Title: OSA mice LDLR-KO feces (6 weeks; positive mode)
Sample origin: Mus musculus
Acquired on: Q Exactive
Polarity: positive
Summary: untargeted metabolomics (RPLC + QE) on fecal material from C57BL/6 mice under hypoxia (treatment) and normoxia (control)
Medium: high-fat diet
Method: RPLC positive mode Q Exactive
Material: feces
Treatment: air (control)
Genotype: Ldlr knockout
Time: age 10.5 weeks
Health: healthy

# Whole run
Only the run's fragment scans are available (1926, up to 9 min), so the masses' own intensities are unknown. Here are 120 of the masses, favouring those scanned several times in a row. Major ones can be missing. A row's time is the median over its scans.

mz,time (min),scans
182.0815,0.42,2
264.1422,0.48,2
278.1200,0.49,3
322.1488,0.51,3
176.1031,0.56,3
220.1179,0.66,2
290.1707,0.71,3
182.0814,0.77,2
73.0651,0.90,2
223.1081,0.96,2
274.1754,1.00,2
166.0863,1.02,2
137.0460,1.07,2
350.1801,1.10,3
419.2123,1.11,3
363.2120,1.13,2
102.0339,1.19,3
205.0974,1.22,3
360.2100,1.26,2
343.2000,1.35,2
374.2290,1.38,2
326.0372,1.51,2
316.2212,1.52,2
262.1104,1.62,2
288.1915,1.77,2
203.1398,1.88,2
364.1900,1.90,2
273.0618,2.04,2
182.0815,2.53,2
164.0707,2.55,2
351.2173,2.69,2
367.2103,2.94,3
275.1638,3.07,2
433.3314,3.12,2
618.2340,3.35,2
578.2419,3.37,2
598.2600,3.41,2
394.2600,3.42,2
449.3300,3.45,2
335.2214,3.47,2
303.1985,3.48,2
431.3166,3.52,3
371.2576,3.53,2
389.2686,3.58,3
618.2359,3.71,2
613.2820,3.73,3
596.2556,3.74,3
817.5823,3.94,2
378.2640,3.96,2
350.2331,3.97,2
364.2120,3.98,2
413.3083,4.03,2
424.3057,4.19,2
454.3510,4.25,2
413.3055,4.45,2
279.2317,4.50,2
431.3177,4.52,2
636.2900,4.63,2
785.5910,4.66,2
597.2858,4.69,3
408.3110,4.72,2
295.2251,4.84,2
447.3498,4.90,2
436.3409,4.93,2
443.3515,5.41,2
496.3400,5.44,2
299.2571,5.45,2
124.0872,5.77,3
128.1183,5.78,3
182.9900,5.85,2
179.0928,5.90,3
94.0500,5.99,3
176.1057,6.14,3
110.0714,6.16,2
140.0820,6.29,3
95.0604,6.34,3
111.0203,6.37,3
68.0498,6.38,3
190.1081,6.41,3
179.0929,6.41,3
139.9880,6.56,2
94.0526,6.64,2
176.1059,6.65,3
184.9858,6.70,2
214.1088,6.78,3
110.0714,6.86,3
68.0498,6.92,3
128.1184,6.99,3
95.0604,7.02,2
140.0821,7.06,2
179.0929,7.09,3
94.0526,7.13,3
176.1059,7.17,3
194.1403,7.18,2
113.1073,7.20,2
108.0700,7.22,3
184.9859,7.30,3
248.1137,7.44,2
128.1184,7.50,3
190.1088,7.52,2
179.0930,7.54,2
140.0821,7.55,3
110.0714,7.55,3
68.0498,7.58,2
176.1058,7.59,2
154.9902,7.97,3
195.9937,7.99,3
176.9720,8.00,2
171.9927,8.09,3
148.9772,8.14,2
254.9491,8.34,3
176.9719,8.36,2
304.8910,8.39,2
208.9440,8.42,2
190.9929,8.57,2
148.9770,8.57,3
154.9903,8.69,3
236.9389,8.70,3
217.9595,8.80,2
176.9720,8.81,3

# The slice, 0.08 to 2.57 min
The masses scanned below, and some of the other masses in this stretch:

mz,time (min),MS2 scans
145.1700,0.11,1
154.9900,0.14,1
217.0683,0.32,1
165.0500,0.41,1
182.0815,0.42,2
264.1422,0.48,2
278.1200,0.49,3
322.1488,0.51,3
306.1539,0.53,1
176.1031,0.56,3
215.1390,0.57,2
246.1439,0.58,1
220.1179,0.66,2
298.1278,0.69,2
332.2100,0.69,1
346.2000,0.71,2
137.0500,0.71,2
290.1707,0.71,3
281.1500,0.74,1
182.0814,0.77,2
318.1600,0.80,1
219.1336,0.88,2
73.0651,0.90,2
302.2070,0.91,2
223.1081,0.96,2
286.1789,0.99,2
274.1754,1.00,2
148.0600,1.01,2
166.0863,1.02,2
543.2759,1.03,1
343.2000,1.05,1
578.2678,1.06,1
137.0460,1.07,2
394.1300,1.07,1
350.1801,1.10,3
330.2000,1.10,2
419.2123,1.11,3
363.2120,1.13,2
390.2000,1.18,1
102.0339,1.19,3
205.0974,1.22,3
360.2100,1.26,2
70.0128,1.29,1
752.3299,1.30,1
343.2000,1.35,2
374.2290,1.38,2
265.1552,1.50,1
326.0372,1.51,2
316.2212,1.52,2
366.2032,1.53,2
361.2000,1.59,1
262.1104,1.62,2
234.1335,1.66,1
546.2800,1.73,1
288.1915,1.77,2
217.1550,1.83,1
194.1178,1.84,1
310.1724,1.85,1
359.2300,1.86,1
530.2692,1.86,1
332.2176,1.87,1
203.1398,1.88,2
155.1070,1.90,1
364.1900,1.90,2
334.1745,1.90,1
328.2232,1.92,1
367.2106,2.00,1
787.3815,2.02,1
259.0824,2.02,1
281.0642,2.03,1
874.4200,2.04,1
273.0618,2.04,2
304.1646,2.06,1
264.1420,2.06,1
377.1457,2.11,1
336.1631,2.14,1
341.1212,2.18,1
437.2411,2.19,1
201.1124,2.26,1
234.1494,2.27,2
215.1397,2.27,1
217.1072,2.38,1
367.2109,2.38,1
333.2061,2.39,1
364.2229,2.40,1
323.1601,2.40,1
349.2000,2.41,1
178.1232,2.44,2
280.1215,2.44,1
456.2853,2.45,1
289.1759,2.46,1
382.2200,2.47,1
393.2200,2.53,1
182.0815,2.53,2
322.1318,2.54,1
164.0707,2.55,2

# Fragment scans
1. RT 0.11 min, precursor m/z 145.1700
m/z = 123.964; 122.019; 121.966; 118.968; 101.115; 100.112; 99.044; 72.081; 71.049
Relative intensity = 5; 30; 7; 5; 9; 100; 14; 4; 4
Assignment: C8H21N2+; most likely C8H20N2 as [M+H]+. No structure assigned. Confidence 0.96. Likely class: Organonitrogen compounds.
Peak assignments: m/z 72.081 C4H10N+ (C4H11N lost) | m/z 100.112 C6H14N+ (C2H7N lost)

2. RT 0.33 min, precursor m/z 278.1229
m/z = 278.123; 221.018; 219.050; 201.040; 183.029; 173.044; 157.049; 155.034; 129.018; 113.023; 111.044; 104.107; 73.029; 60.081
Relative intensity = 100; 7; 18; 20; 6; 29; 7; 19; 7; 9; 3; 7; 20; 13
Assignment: The ion is C11H20NO7+. Confidence 0.91.
Peak assignments: m/z 60.081 C3H10N+ | m/z 73.029 C3H5O2+ | m/z 104.107 C5H14NO+ (C6H6O6 lost) | m/z 111.044 C6H7O2+ (C5H13NO5 lost) | m/z 113.023 C5H5O3+ (C6H15NO4 lost) | m/z 129.018 C5H5O4+ (C6H15NO3 lost) | m/z 157.049 C7H9O4+ (C4H11NO3 lost) | m/z 173.044 C7H9O5+ (C4H11NO2 lost) | m/z 183.029 C8H7O5+ | m/z 201.040 C8H9O6+ | m/z 219.050 C8H11O7+ (C3H9N lost) | m/z 278.123 precursor

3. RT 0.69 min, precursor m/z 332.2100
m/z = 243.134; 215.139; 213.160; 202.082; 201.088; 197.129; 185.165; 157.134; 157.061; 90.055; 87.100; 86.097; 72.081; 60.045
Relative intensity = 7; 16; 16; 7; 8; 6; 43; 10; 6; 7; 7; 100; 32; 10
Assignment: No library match. Formula: undetermined. By mass alone: 90.055 C3H8NO2+, 86.097 C5H12N+, 72.081 C4H10N+, 60.045 C2H6NO+. Often a marker: 86.097 (leucine or isoleucine immonium); isomers are possible.

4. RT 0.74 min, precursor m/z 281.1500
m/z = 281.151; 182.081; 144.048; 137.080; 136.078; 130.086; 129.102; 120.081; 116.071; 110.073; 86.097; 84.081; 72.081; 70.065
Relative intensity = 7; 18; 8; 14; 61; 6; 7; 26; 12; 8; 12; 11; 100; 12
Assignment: C14H21N2O4+; most likely C14H20N2O4 as [M+H]+. No structure assigned. Confidence 0.96. Likely class: Carboxylic acids and derivatives.
Peak assignments: m/z 70.065 C4H8N+ | m/z 72.081 C4H10N+ | m/z 84.081 C5H10N+ (C9H11NO4 lost) | m/z 86.097 C5H12N+ (C9H9NO4 lost) | m/z 116.071 C5H10NO2+ (C9H11NO2 lost) | m/z 120.081 C8H10N+ (C6H11NO4 lost) | m/z 129.102 C6H13N2O+ (C8H8O3 lost) | m/z 130.086 C6H12NO2+ (C8H9NO2 lost) | m/z 182.081 C9H12NO3+ (C5H9NO lost) | m/z 281.151 precursor
Candidates for C14H20N2O4 [M+H]+, with the chance of each: Val-Tyr, CC(C)C(N)C(=O)NC(Cc1ccc(O)cc1)C(=O)O 0.17 | Tyrosyl-Valine, CC(C)C(NC(=O)C(N)Cc1ccc(O)cc1)C(=O)O 0.04 | other 0.79

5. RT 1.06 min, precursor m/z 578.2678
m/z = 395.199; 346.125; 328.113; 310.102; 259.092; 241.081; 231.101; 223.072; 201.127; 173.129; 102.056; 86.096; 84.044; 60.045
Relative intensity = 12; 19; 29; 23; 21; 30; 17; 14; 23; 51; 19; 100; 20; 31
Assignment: C23H40N5O12+; most likely C23H39N5O12 as [M+H]+. No structure assigned. Confidence 0.95. Likely class: Polypeptides.
Peak assignments: m/z 60.045 C2H6NO+ | m/z 84.044 C4H6NO+ | m/z 86.096 C5H12N+ | m/z 102.056 C4H8NO2+ | m/z 173.129 C8H17N2O2+ | m/z 201.127 C14H17O+ | m/z 223.072 C10H11N2O4+ | m/z 231.101 C14H15O3+ | m/z 241.081 C10H13N2O5+ | m/z 259.092 C10H15N2O6+ | m/z 328.113 C13H18N3O7+ | m/z 346.125 C13H20N3O8+
Candidates for C23H39N5O12 [M+H]+, with the chance of each: CCC(C)C(NC(=O)C(CO)NC(=O)C(CCC(=O)O)NC(=O)C(N)CCC(=O)O)C(=O)NC(C(=O)O)C(C)O (in silico) 0.10 | other 0.90

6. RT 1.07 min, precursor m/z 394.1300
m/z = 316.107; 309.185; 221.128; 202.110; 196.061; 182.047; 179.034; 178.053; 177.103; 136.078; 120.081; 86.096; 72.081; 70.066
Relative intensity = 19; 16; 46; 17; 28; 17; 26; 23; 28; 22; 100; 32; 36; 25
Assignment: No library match. Formula: undetermined. By mass alone: 120.081 C8H10N+, 86.096 C5H12N+, 72.081 C4H10N+, 70.066 C4H8N+. Often a marker: 120.081 (phenylalanine immonium), 86.096 (leucine or isoleucine immonium), 70.066 (proline immonium); isomers are possible.

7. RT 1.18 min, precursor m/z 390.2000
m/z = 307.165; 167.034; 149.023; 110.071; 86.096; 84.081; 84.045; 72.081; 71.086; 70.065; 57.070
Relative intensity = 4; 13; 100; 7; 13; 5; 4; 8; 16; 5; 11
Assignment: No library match. Formula: undetermined. By mass alone: 86.096 C5H12N+, 72.081 C4H10N+, 71.086 C5H11+, 57.070 C4H9+.

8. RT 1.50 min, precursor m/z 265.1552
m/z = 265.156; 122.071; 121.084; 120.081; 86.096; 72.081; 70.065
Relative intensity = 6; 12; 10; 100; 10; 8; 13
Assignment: [M+H]+ of C14H20N2O3. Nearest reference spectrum Phenylalanylvaline, CC(C)C(NC(=O)C(N)Cc1ccccc1)C(=O)O; the fit is partial, so an isomer is as likely.
Peak assignments: m/z 70.065 C4H8N+ (C10H13NO3 lost) | m/z 72.081 C4H10N+ (C10H11NO3 lost) | m/z 86.096 C5H12N+ (C9H9NO3 lost) | m/z 120.081 C8H10N+ (C6H11NO3 lost) | m/z 265.156 precursor

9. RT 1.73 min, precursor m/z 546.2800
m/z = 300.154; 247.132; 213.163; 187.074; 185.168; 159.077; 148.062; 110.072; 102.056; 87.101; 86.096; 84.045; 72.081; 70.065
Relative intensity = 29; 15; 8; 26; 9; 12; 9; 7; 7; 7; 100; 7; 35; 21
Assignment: C23H40N5O10+; most likely C23H39N5O10 as [M+H]+. No structure assigned. Confidence 0.95. Likely class: Carboxylic acids and derivatives.
Peak assignments: m/z 70.065 C4H8N+ | m/z 72.081 C4H10N+ | m/z 84.045 C4H6NO+ | m/z 86.096 C5H12N+ | m/z 102.056 C4H8NO2+ | m/z 148.062 C6H6N5+ | m/z 159.077 C6H11N2O3+ | m/z 213.163 C16H21+ | m/z 247.132 C15H19O3+ | m/z 300.154 C13H22N3O5+
Candidates for C23H39N5O10 [M+H]+, with the chance of each: CCC(C)C(NC(=O)C(CCC(=O)O)NC(=O)CN)C(=O)NC(C(=O)NC(CCC(=O)O)C(=O)O)C(C)C (in silico) 0.13 | other 0.87

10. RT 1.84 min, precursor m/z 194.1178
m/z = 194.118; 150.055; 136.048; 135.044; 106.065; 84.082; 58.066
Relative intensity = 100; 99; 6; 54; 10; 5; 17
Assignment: The ion is C11H16NO2+. Confidence 0.97.
Peak assignments: m/z 58.066 C3H8N+ (C8H8O2 lost) | m/z 84.082 C5H10N+ (C6H6O2 lost) | m/z 106.065 C7H8N+ (C4H8O2 lost) | m/z 135.044 C8H7O2+ (C3H9N lost) | m/z 150.055 C8H8NO2+ (C3H8 lost) | m/z 194.118 precursor

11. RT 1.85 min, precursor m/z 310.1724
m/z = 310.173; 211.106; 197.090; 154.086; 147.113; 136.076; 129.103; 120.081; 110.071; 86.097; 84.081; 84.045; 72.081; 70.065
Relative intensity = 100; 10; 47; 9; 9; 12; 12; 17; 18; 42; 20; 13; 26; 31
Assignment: C13H25N3NaO4+; most likely C13H25N3O4 as [M+Na]+. No structure assigned. Confidence 0.91.
Peak assignments: m/z 70.065 C4H8N+ | m/z 72.081 C4H10N+ | m/z 84.045 C4H6NO+ | m/z 84.081 C5H10N+ | m/z 86.097 C5H12N+ | m/z 110.071 C5H8N3+ | m/z 120.081 C8H10N+ | m/z 129.103 C6H13N2O+ (C7H12NNaO3 lost) | m/z 136.076 C8H10NO+ | m/z 147.113 C6H15N2O2+ (C7H10NNaO2 lost) | m/z 154.086 C8H12NO2+ (C5H13N2NaO2 lost) | m/z 197.090 C7H14N2NaO3+ (C6H11NO lost) | m/z 211.106 C8H16N2NaO3+ (C5H9NO lost) | m/z 310.173 precursor

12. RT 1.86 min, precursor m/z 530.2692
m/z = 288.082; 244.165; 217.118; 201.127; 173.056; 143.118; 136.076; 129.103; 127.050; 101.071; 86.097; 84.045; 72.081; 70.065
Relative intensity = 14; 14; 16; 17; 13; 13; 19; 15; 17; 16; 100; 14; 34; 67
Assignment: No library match. Formula: undetermined. By mass alone: 101.071 C4H9N2O+, 86.097 C5H12N+, 84.045 C4H6NO+, 72.081 C4H10N+, 70.065 C4H8N+. Often a marker: 86.097 (leucine or isoleucine immonium), 70.065 (proline immonium); isomers are possible.

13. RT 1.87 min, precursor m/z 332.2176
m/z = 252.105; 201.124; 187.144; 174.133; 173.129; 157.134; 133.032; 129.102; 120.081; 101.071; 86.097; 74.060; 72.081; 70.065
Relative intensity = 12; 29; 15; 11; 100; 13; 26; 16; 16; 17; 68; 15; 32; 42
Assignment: C15H30N3O5+; most likely C15H29N3O5 as [M+H]+. No structure assigned. Confidence 0.96.
Peak assignments: m/z 70.065 C4H8N+ | m/z 72.081 C4H10N+ | m/z 74.060 C3H8NO+ | m/z 86.097 C5H12N+ | m/z 101.071 C4H9N2O+ | m/z 120.081 C8H10N+ | m/z 129.102 C6H13N2O+ | m/z 157.134 C8H17N2O+ (C7H13NO4 lost) | m/z 173.129 C8H17N2O2+ (C7H13NO3 lost) | m/z 187.144 C9H19N2O2+ (C6H11NO3 lost) | m/z 201.124 C9H17N2O3+ (C6H13NO2 lost)

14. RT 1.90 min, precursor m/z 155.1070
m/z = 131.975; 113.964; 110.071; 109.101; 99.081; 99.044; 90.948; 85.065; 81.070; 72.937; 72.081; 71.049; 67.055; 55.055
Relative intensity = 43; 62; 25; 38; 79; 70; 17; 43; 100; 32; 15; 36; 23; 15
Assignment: The ion is C9H15O2+. Confidence 1.00.
Peak assignments: m/z 55.055 C4H7+ (C5H8O2 lost) | m/z 67.055 C5H7+ (C4H8O2 lost) | m/z 71.049 C4H7O+ (C5H8O lost) | m/z 81.070 C6H9+ (C3H6O2 lost) | m/z 85.065 C5H9O+ (C4H6O lost) | m/z 99.044 C5H7O2+ (C4H8 lost) | m/z 99.081 C6H11O+ (C3H4O lost) | m/z 109.101 C8H13+ (CH2O2 lost)

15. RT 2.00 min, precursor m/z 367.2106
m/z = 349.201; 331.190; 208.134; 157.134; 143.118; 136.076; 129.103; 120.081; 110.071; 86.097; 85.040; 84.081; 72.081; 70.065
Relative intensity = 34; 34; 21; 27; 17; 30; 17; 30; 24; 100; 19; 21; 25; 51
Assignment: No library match. Formula: undetermined. Precursor loses H2O to 349.201, 2 H2O to 331.190. By mass alone: 120.081 C8H10N+, 86.097 C5H12N+, 85.040 C3H5N2O+, 84.081 C5H10N+, 72.081 C4H10N+, 70.065 C4H8N+. Often a marker: 120.081 (phenylalanine immonium), 86.097 (leucine or isoleucine immonium), 84.081 (lysine or pipecolate immonium); isomers are possible.

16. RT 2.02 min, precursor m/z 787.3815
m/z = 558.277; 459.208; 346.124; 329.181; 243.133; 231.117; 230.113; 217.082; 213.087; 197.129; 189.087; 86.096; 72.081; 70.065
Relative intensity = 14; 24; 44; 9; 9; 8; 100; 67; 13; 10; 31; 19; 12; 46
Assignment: C33H55N8O14+; most likely C33H54N8O14 as [M+H]+. No structure assigned. Confidence 0.93. Likely class: Carboxylic acids and derivatives.
Peak assignments: m/z 70.065 C4H8N+ | m/z 72.081 C4H10N+ | m/z 86.096 C5H12N+ | m/z 197.129 C10H17N2O2+ | m/z 243.133 C11H19N2O4+
Candidates for C33H54N8O14 [M+H]+, with the chance of each: CCC(C)C(NC(=O)C(CCC(=O)O)NC(=O)C(CCC(=O)O)NC(=O)C(N)CO)C(=O)NC(C(=O)N1CCCC1C(=O)NC(CC(N)=O)C(=O)O)C(C)C (in silico) 0.11 | other 0.89

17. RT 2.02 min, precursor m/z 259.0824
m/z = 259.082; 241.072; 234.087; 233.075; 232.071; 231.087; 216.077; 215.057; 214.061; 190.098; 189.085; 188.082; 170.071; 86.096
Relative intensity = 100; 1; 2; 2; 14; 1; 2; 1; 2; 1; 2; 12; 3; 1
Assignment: C12H11N4O3+; most likely C12H10N4O3 as [M+H]+. No structure assigned. Confidence 0.96. Likely class: Pteridines and derivatives.
Peak assignments: m/z 170.071 C10H8N3+ (C2H3NO3 lost) | m/z 188.082 C10H10N3O+ (C2HNO2 lost) | m/z 214.061 C11H8N3O2+ (CH3NO lost) | m/z 215.057 C10H7N4O2+ (C2H4O lost) | m/z 216.077 C11H10N3O2+ (HNCO lost) | m/z 231.087 C11H11N4O2+ (CO lost) | m/z 232.071 C11H10N3O3+ (HCN lost) | m/z 241.072 C12H9N4O2+ (H2O lost) | m/z 259.082 precursor
Candidates for C12H10N4O3 [M+H]+, with the chance of each: 8-methoxy-7-methyl-1H-benzo[g]pteridine-2,4-dione, COc1cc2nc3[nH]c(=O)[nH]c(=O)c3nc2cc1C 0.09 | 11-hydroxylumichrome, Cc1cc2nc3[nH]c(=O)[nH]c(=O)c3nc2cc1CO 0.07 | other 0.84

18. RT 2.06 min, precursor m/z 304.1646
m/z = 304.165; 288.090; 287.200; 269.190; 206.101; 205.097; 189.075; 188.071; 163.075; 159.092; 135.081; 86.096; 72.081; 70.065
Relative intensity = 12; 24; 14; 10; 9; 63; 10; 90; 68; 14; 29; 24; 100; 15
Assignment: Tentative: Val-trp (C16H21N3O3, [M+H]+), c12ccccc1[nH]cc2CC(NC(=O)C(N)C(C)C)C(=O)O, or a close isomer.
Peak assignments: m/z 70.065 C4H8N+ | m/z 72.081 C4H10N+ | m/z 86.096 C5H12N+ | m/z 135.081 C9H11O+ (C7H11N3O2 lost) | m/z 159.092 C10H11N2+ (C6H11NO3 lost) | m/z 163.075 C10H11O2+ (C6H11N3O lost) | m/z 188.071 C11H10NO2+ (C5H12N2O lost) | m/z 205.097 C11H13N2O2+ (C5H9NO lost) | m/z 304.165 precursor

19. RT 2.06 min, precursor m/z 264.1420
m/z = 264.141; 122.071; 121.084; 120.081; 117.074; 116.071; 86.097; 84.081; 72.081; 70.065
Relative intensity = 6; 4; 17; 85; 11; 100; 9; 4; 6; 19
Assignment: Tentative composition C14H19N2O3+. The selected precursor is its M+1 isotope peak. Confidence 0.83.

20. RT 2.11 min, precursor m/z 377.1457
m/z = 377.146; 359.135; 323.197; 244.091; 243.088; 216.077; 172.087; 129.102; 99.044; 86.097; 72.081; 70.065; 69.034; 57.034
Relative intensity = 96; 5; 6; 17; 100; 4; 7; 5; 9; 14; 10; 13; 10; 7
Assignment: Tentative: Riboflavin (C17H20N4O6, [M+H]+), c1(C)cc2nc3c(=O)[nH]c(=O)nc-3n(CC(O)C(O)C(O)CO)c2cc1C, or a close isomer.
Peak assignments: m/z 57.034 C3H5O+ | m/z 69.034 C4H5O+ | m/z 99.044 C5H7O2+ | m/z 172.087 C10H10N3+ | m/z 216.077 C11H10N3O2+ (C6H11NO4 lost) | m/z 359.135 C17H19N4O5+ (H2O lost) | m/z 377.146 precursor

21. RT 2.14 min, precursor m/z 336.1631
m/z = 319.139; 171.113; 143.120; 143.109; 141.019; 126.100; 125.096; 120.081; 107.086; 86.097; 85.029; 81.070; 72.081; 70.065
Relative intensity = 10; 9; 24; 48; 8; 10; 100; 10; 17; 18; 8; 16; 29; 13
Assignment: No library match. Formula: undetermined. By mass alone: 120.081 C8H10N+, 107.086 C8H11+, 86.097 C5H12N+, 85.029 C4H5O2+, 81.070 C6H9+, 72.081 C4H10N+, 70.065 C4H8N+. Often a marker: 86.097 (leucine or isoleucine immonium); isomers are possible.

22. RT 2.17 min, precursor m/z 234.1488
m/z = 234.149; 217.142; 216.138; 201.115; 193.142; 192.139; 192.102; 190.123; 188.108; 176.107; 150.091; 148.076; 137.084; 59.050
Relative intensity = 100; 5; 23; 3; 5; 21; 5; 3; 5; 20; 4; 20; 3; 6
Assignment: The ion is C14H20NO2+. Confidence 0.97.
Peak assignments: m/z 59.050 C3H7O+ (C11H13NO lost) | m/z 137.084 C8H11NO+• | m/z 148.076 C9H10NO+ (C5H10O lost) | m/z 150.091 C9H12NO+ (C5H8O lost) | m/z 176.107 C11H14NO+ (C3H6O lost) | m/z 188.108 C12H14NO+ (C2H6O lost) | m/z 190.123 C12H16NO+ (C2H4O lost) | m/z 192.102 C11H14NO2+ (C3H6 lost) | m/z 192.139 C12H18NO+ (C2H2O lost) | m/z 201.115 C13H15NO+• | m/z 216.138 C14H18NO+ (H2O lost) | m/z 234.149 precursor

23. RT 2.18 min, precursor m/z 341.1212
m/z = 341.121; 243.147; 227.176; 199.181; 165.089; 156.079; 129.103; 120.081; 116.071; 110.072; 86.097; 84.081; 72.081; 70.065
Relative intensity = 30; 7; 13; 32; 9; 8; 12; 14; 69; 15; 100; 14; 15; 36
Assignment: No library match. Formula: undetermined. By mass alone: 120.081 C8H10N+, 116.071 C5H10NO2+, 86.097 C5H12N+, 84.081 C5H10N+, 72.081 C4H10N+, 70.065 C4H8N+. Often a marker: 86.097 (leucine or isoleucine immonium), 70.065 (proline immonium); isomers are possible.

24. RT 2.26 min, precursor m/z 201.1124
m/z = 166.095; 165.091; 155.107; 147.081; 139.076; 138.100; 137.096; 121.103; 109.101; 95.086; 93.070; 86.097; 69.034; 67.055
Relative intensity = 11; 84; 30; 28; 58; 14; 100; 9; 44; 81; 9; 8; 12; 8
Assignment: Level 3: related to the [M+H]+ ion of Azelaic acid, O=C(O)CCCCCCCC(=O)O, with +C (+12.0000 Da). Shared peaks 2, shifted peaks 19. Formula C10H16O4, [M+H]+. Treat the relationship as a lead only.
Peak assignments: m/z 67.055 C5H7+ (C5H10O4 lost) | m/z 69.034 C4H5O+ (C6H12O3 lost) | m/z 93.070 C7H9+ (C3H8O4 lost) | m/z 95.086 C7H11+ (C3H6O4 lost) | m/z 109.101 C8H13+ (C2H4O4 lost) | m/z 137.096 C9H13O+ (CH2O2 + H2O lost) | m/z 147.081 C10H11O+ (3 H2O lost) | m/z 155.107 C9H15O2+ (CH2O2 lost) | m/z 165.091 C10H13O2+ (2 H2O lost)

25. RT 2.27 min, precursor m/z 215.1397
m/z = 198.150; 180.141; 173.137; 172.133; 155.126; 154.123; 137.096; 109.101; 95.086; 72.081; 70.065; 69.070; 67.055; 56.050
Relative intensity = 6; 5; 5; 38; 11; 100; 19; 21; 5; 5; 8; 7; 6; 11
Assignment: The ion is C10H19N2O3+. Possibly formed in the source. Confidence 1.00.
Peak assignments: m/z 56.050 C3H6N+ (C7H13NO3 lost) | m/z 67.055 C5H7+ (C5H12N2O3 lost) | m/z 69.070 C5H9+ (C5H10N2O3 lost) | m/z 70.065 C4H8N+ (C6H11NO3 lost) | m/z 72.081 C4H10N+ (C6H9NO3 lost) | m/z 95.086 C7H11+ (C3H8N2O3 lost) | m/z 109.101 C8H13+ (C2H6N2O3 lost) | m/z 137.096 C9H13O+ (CH6N2O2 lost) | m/z 154.123 C9H16NO+ (CH3NO2 lost) | m/z 172.133 C9H18NO2+ (HNCO lost)

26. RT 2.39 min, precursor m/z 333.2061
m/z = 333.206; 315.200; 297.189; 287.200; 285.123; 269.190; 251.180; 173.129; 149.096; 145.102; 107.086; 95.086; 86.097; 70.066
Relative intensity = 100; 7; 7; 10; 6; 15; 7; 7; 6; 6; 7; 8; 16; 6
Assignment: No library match. Formula: undetermined. Precursor loses CH2O2 to 287.200, CH2O2 + H2O to 269.190. By mass alone: 145.102 C11H13+, 107.086 C8H11+, 95.086 C7H11+, 86.097 C5H12N+, 70.066 C4H8N+. Often a marker: 86.097 (leucine or isoleucine immonium), 70.066 (proline immonium); isomers are possible.

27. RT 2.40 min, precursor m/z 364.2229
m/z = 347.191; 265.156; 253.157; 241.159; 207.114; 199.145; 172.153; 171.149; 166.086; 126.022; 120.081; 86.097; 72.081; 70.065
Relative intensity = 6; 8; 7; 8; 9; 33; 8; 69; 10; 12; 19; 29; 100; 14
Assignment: [M+H]+ of C19H29N3O4; probably Val-Val-Phe, CC(C)C(N)C(=O)NC(C(=O)NC(Cc1ccccc1)C(=O)O)C(C)C or a near isomer. Confidence 0.72. Likely class: Polypeptides.
Peak assignments: m/z 70.065 C4H8N+ | m/z 72.081 C4H10N+ | m/z 86.097 C5H12N+ | m/z 120.081 C8H10N+ | m/z 166.086 C9H12NO2+ (C10H18N2O2 lost) | m/z 171.149 C9H19N2O+ (C10H11NO3 lost) | m/z 199.145 C10H19N2O2+ (C9H11NO2 lost) | m/z 207.114 C11H15N2O2+ (C8H15NO2 lost) | m/z 241.159 C17H21O+ (C2H9N3O3 lost) | m/z 265.156 C14H21N2O3+ (C5H9NO lost)

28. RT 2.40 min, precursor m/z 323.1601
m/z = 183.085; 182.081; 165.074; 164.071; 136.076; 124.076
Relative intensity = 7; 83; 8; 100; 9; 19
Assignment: Tentative composition C16H23N2O5+. Confidence 0.51.
Peak assignments: m/z 124.076 C7H10NO+ (C9H13NO4 lost) | m/z 136.076 C8H10NO+ (C8H13NO4 lost) | m/z 164.071 C9H10NO2+ (C7H13NO3 lost) | m/z 182.081 C9H12NO3+ (C7H11NO2 lost)

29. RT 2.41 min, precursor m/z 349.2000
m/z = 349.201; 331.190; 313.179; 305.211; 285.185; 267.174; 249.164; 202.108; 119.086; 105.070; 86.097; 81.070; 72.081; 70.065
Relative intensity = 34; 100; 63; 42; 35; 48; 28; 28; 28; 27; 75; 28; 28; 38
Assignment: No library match. Formula: undetermined. Precursor loses H2O to 331.190, 2 H2O to 313.179, CO2 to 305.211, CH2O2 + H2O to 285.185. By mass alone: 119.086 C9H11+, 105.070 C8H9+, 86.097 C5H12N+, 81.070 C6H9+, 72.081 C4H10N+, 70.065 C4H8N+. Often a marker: 86.097 (leucine or isoleucine immonium), 70.065 (proline immonium); isomers are possible.

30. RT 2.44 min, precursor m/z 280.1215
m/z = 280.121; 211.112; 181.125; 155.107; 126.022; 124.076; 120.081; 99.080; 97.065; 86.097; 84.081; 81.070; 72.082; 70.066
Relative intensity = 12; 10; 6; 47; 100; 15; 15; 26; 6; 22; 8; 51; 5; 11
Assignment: C11H22NO5S+; most likely C11H21NO5S as [M+H]+. No structure assigned. Confidence 0.71.
Peak assignments: m/z 70.066 C4H8N+ | m/z 72.082 C4H10N+ | m/z 81.070 C6H9+ (C5H13NO5S lost) | m/z 84.081 C5H10N+ (C6H12O5S lost) | m/z 86.097 C5H12N+ (C6H10O5S lost) | m/z 97.065 C6H9O+ (C5H13NO4S lost) | m/z 99.080 C6H11O+ (C5H11NO4S lost) | m/z 120.081 C8H10N+ | m/z 124.076 C7H10NO+ | m/z 126.022 C2H8NO3S+ (C9H14O2 lost) | m/z 155.107 C9H15O2+ (C2H7NO3S lost) | m/z 280.121 precursor

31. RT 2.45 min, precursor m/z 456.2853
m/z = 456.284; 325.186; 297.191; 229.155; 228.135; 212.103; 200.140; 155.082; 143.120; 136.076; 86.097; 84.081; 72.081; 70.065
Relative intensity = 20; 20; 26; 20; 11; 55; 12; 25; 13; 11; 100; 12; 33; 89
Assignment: C21H38N5O6+; most likely C21H37N5O6 as [M+H]+. No structure assigned. Confidence 0.78.
Peak assignments: m/z 70.065 C4H8N+ | m/z 72.081 C4H10N+ | m/z 84.081 C5H10N+ | m/z 86.097 C5H12N+ | m/z 136.076 C8H10NO+ | m/z 155.082 C7H11N2O2+ | m/z 200.140 C9H18N3O2+ | m/z 212.103 C9H14N3O3+ | m/z 228.135 C10H18N3O3+ | m/z 229.155 C11H21N2O3+ | m/z 297.191 C14H25N4O3+ (C7H13NO3 lost) | m/z 325.186 C15H25N4O4+ (C6H13NO2 lost) | m/z 456.284 precursor

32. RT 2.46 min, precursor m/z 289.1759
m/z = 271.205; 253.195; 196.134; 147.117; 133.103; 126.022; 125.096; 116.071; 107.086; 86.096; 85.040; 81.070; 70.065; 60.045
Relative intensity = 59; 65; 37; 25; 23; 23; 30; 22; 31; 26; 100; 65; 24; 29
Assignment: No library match. Formula: undetermined. Precursor loses C8H13NO5 to 86.096. By mass alone: 147.117 C11H15+, 116.071 C5H10NO2+, 107.086 C8H11+, 86.096 C5H12N+, 85.040 C3H5N2O+, 81.070 C6H9+, 70.065 C4H8N+, 60.045 C2H6NO+. Often a marker: 86.096 (leucine or isoleucine immonium), 70.065 (proline immonium); isomers are possible.

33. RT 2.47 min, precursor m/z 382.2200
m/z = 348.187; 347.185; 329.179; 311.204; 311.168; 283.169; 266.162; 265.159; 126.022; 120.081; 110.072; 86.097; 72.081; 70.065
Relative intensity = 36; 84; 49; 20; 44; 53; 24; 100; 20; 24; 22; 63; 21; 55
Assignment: The ion is C20H32NO6+. Confidence 0.91.
Peak assignments: m/z 265.159 C19H21O+ | m/z 283.169 C19H23O2+ | m/z 347.185 C20H27O5+ (H2O + NH3 lost)

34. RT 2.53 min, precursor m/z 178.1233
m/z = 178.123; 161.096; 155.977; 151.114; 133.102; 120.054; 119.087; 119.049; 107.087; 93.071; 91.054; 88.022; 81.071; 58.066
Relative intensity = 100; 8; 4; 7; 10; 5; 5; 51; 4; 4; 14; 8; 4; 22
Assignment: The ion is C11H16NO+. Confidence 1.00.
Peak assignments: m/z 58.066 C3H8N+ (C8H8O lost) | m/z 81.071 C6H9+ (C5H7NO lost) | m/z 91.054 C7H7+ (C4H9NO lost) | m/z 93.071 C7H9+ (C4H7NO lost) | m/z 107.087 C8H11+ (C3H5NO lost) | m/z 119.049 C8H7O+ (C3H9N lost) | m/z 133.102 C10H13+ (CH3NO lost) | m/z 161.096 C11H13O+ (NH3 lost) | m/z 178.123 precursor
Candidates for C11H16NO [M]+, with the chance of each: (3-formylphenyl)methyl-trimethylazanium, C[N+](C)(C)Cc1cccc(C=O)c1 0.08 | (2-formylphenyl)methyl-trimethylazanium, C[N+](C)(C)Cc1ccccc1C=O 0.05 | other 0.87

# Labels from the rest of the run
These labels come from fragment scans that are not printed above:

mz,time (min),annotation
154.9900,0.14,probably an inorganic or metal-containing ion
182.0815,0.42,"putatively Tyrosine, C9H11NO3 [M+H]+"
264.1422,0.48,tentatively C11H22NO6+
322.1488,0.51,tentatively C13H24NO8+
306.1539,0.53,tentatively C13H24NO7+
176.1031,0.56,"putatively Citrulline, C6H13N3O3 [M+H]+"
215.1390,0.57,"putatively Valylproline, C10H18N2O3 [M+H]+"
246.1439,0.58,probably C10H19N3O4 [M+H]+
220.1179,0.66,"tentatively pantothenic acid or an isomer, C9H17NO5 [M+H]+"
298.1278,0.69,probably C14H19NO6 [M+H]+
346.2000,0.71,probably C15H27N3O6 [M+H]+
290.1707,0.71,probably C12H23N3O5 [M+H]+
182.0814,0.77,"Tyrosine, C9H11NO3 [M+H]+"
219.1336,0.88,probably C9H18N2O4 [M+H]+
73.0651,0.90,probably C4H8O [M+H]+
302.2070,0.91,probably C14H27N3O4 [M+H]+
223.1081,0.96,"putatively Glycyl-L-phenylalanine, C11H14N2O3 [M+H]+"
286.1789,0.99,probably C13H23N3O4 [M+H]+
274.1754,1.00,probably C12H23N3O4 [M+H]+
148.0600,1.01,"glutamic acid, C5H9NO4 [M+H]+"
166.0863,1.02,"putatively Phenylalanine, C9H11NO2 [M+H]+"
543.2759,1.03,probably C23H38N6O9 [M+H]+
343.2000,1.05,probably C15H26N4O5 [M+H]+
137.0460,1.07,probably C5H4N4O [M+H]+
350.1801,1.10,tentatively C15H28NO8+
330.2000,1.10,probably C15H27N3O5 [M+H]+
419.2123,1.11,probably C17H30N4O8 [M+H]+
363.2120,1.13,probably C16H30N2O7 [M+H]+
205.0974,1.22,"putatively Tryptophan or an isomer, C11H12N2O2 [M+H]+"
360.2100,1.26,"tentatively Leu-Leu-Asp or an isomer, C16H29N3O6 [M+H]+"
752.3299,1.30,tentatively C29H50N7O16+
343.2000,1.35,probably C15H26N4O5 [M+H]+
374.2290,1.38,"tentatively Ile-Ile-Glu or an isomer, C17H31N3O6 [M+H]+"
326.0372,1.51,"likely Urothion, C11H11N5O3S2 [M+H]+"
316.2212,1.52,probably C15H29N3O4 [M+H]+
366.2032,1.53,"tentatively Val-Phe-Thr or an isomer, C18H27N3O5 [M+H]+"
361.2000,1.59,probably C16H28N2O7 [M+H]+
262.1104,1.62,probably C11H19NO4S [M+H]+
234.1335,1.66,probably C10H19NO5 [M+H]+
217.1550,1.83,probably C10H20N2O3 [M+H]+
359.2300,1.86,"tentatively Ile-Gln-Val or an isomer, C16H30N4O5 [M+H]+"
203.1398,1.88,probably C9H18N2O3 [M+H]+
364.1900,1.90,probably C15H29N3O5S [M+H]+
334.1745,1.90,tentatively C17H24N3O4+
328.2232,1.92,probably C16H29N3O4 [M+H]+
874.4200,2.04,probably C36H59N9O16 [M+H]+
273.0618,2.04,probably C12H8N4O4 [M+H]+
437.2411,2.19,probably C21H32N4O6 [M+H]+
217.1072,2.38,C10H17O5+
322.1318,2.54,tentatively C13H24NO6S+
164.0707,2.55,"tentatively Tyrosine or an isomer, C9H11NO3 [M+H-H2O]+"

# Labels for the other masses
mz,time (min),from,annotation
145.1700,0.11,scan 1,probably C8H20N2 [M+H]+
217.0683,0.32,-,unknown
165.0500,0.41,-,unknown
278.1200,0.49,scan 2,C11H20NO7+
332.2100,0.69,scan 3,unknown
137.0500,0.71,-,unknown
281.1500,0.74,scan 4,probably C14H20N2O4 [M+H]+
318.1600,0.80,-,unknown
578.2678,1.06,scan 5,probably C23H39N5O12 [M+H]+
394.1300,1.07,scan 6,unknown
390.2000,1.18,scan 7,unknown
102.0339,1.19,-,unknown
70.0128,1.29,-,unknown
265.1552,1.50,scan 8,"tentatively Phenylalanylvaline or an isomer, C14H20N2O3 [M+H]+"
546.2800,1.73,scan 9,probably C23H39N5O10 [M+H]+
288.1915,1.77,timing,probably [M+H]+ of the molecule that gives 310.1724 (C13H25N3O4)
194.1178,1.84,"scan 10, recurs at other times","C11H16NO2+ (perhaps background, or a peak's tail)"
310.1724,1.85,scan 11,probably C13H25N3O4 [M+Na]+
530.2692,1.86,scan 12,unknown
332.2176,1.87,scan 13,probably C15H29N3O5 [M+H]+
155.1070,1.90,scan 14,C9H15O2+
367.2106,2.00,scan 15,unknown
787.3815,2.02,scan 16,probably C33H54N8O14 [M+H]+
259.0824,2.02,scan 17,probably C12H10N4O3 [M+H]+
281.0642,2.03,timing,probably [M+Na]+ of the molecule that gives 259.0824 (C12H10N4O3)
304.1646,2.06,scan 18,"tentatively Val-trp or an isomer, C16H21N3O3 [M+H]+"
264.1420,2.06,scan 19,perhaps an isotope peak of C14H19N2O3+
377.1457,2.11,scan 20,"tentatively Riboflavin or an isomer, C17H20N4O6 [M+H]+"
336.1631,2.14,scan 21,unknown
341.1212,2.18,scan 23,unknown
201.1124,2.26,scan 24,probably C10H16O4 [M+H]+
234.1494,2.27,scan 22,C14H20NO2+
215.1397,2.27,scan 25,C10H19N2O3+
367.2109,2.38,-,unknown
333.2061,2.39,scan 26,unknown
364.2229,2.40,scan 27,"likely Val-Val-Phe or an isomer, C19H29N3O4 [M+H]+"
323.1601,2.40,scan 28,tentatively C16H23N2O5+
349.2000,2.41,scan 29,unknown
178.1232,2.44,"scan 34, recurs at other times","C11H16NO+ (perhaps background, or a peak's tail)"
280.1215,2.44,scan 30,probably C11H21NO5S [M+H]+
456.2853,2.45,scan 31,probably C21H37N5O6 [M+H]+
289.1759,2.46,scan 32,unknown
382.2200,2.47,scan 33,C20H32NO6+
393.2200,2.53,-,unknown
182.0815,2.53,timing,probably [M+H]+ of the molecule that gives 164.0707 (tentatively Tyrosine or an isomer)

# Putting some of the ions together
- At 1.85 min, 2 masses probably come from one molecule, C13H25N3O4: 310.1724 [M+Na]+ and 288.1915 [M+H]+.
- At 2.02 min, 2 masses probably come from one molecule, C12H10N4O3: 259.0824 [M+H]+ and 281.0642 [M+Na]+.
- At 2.55 min, 2 masses probably come from one molecule, tentatively Tyrosine or an isomer (C9H11NO3): 164.0707 [M+H-H2O]+ and 182.0815 [M+H]+.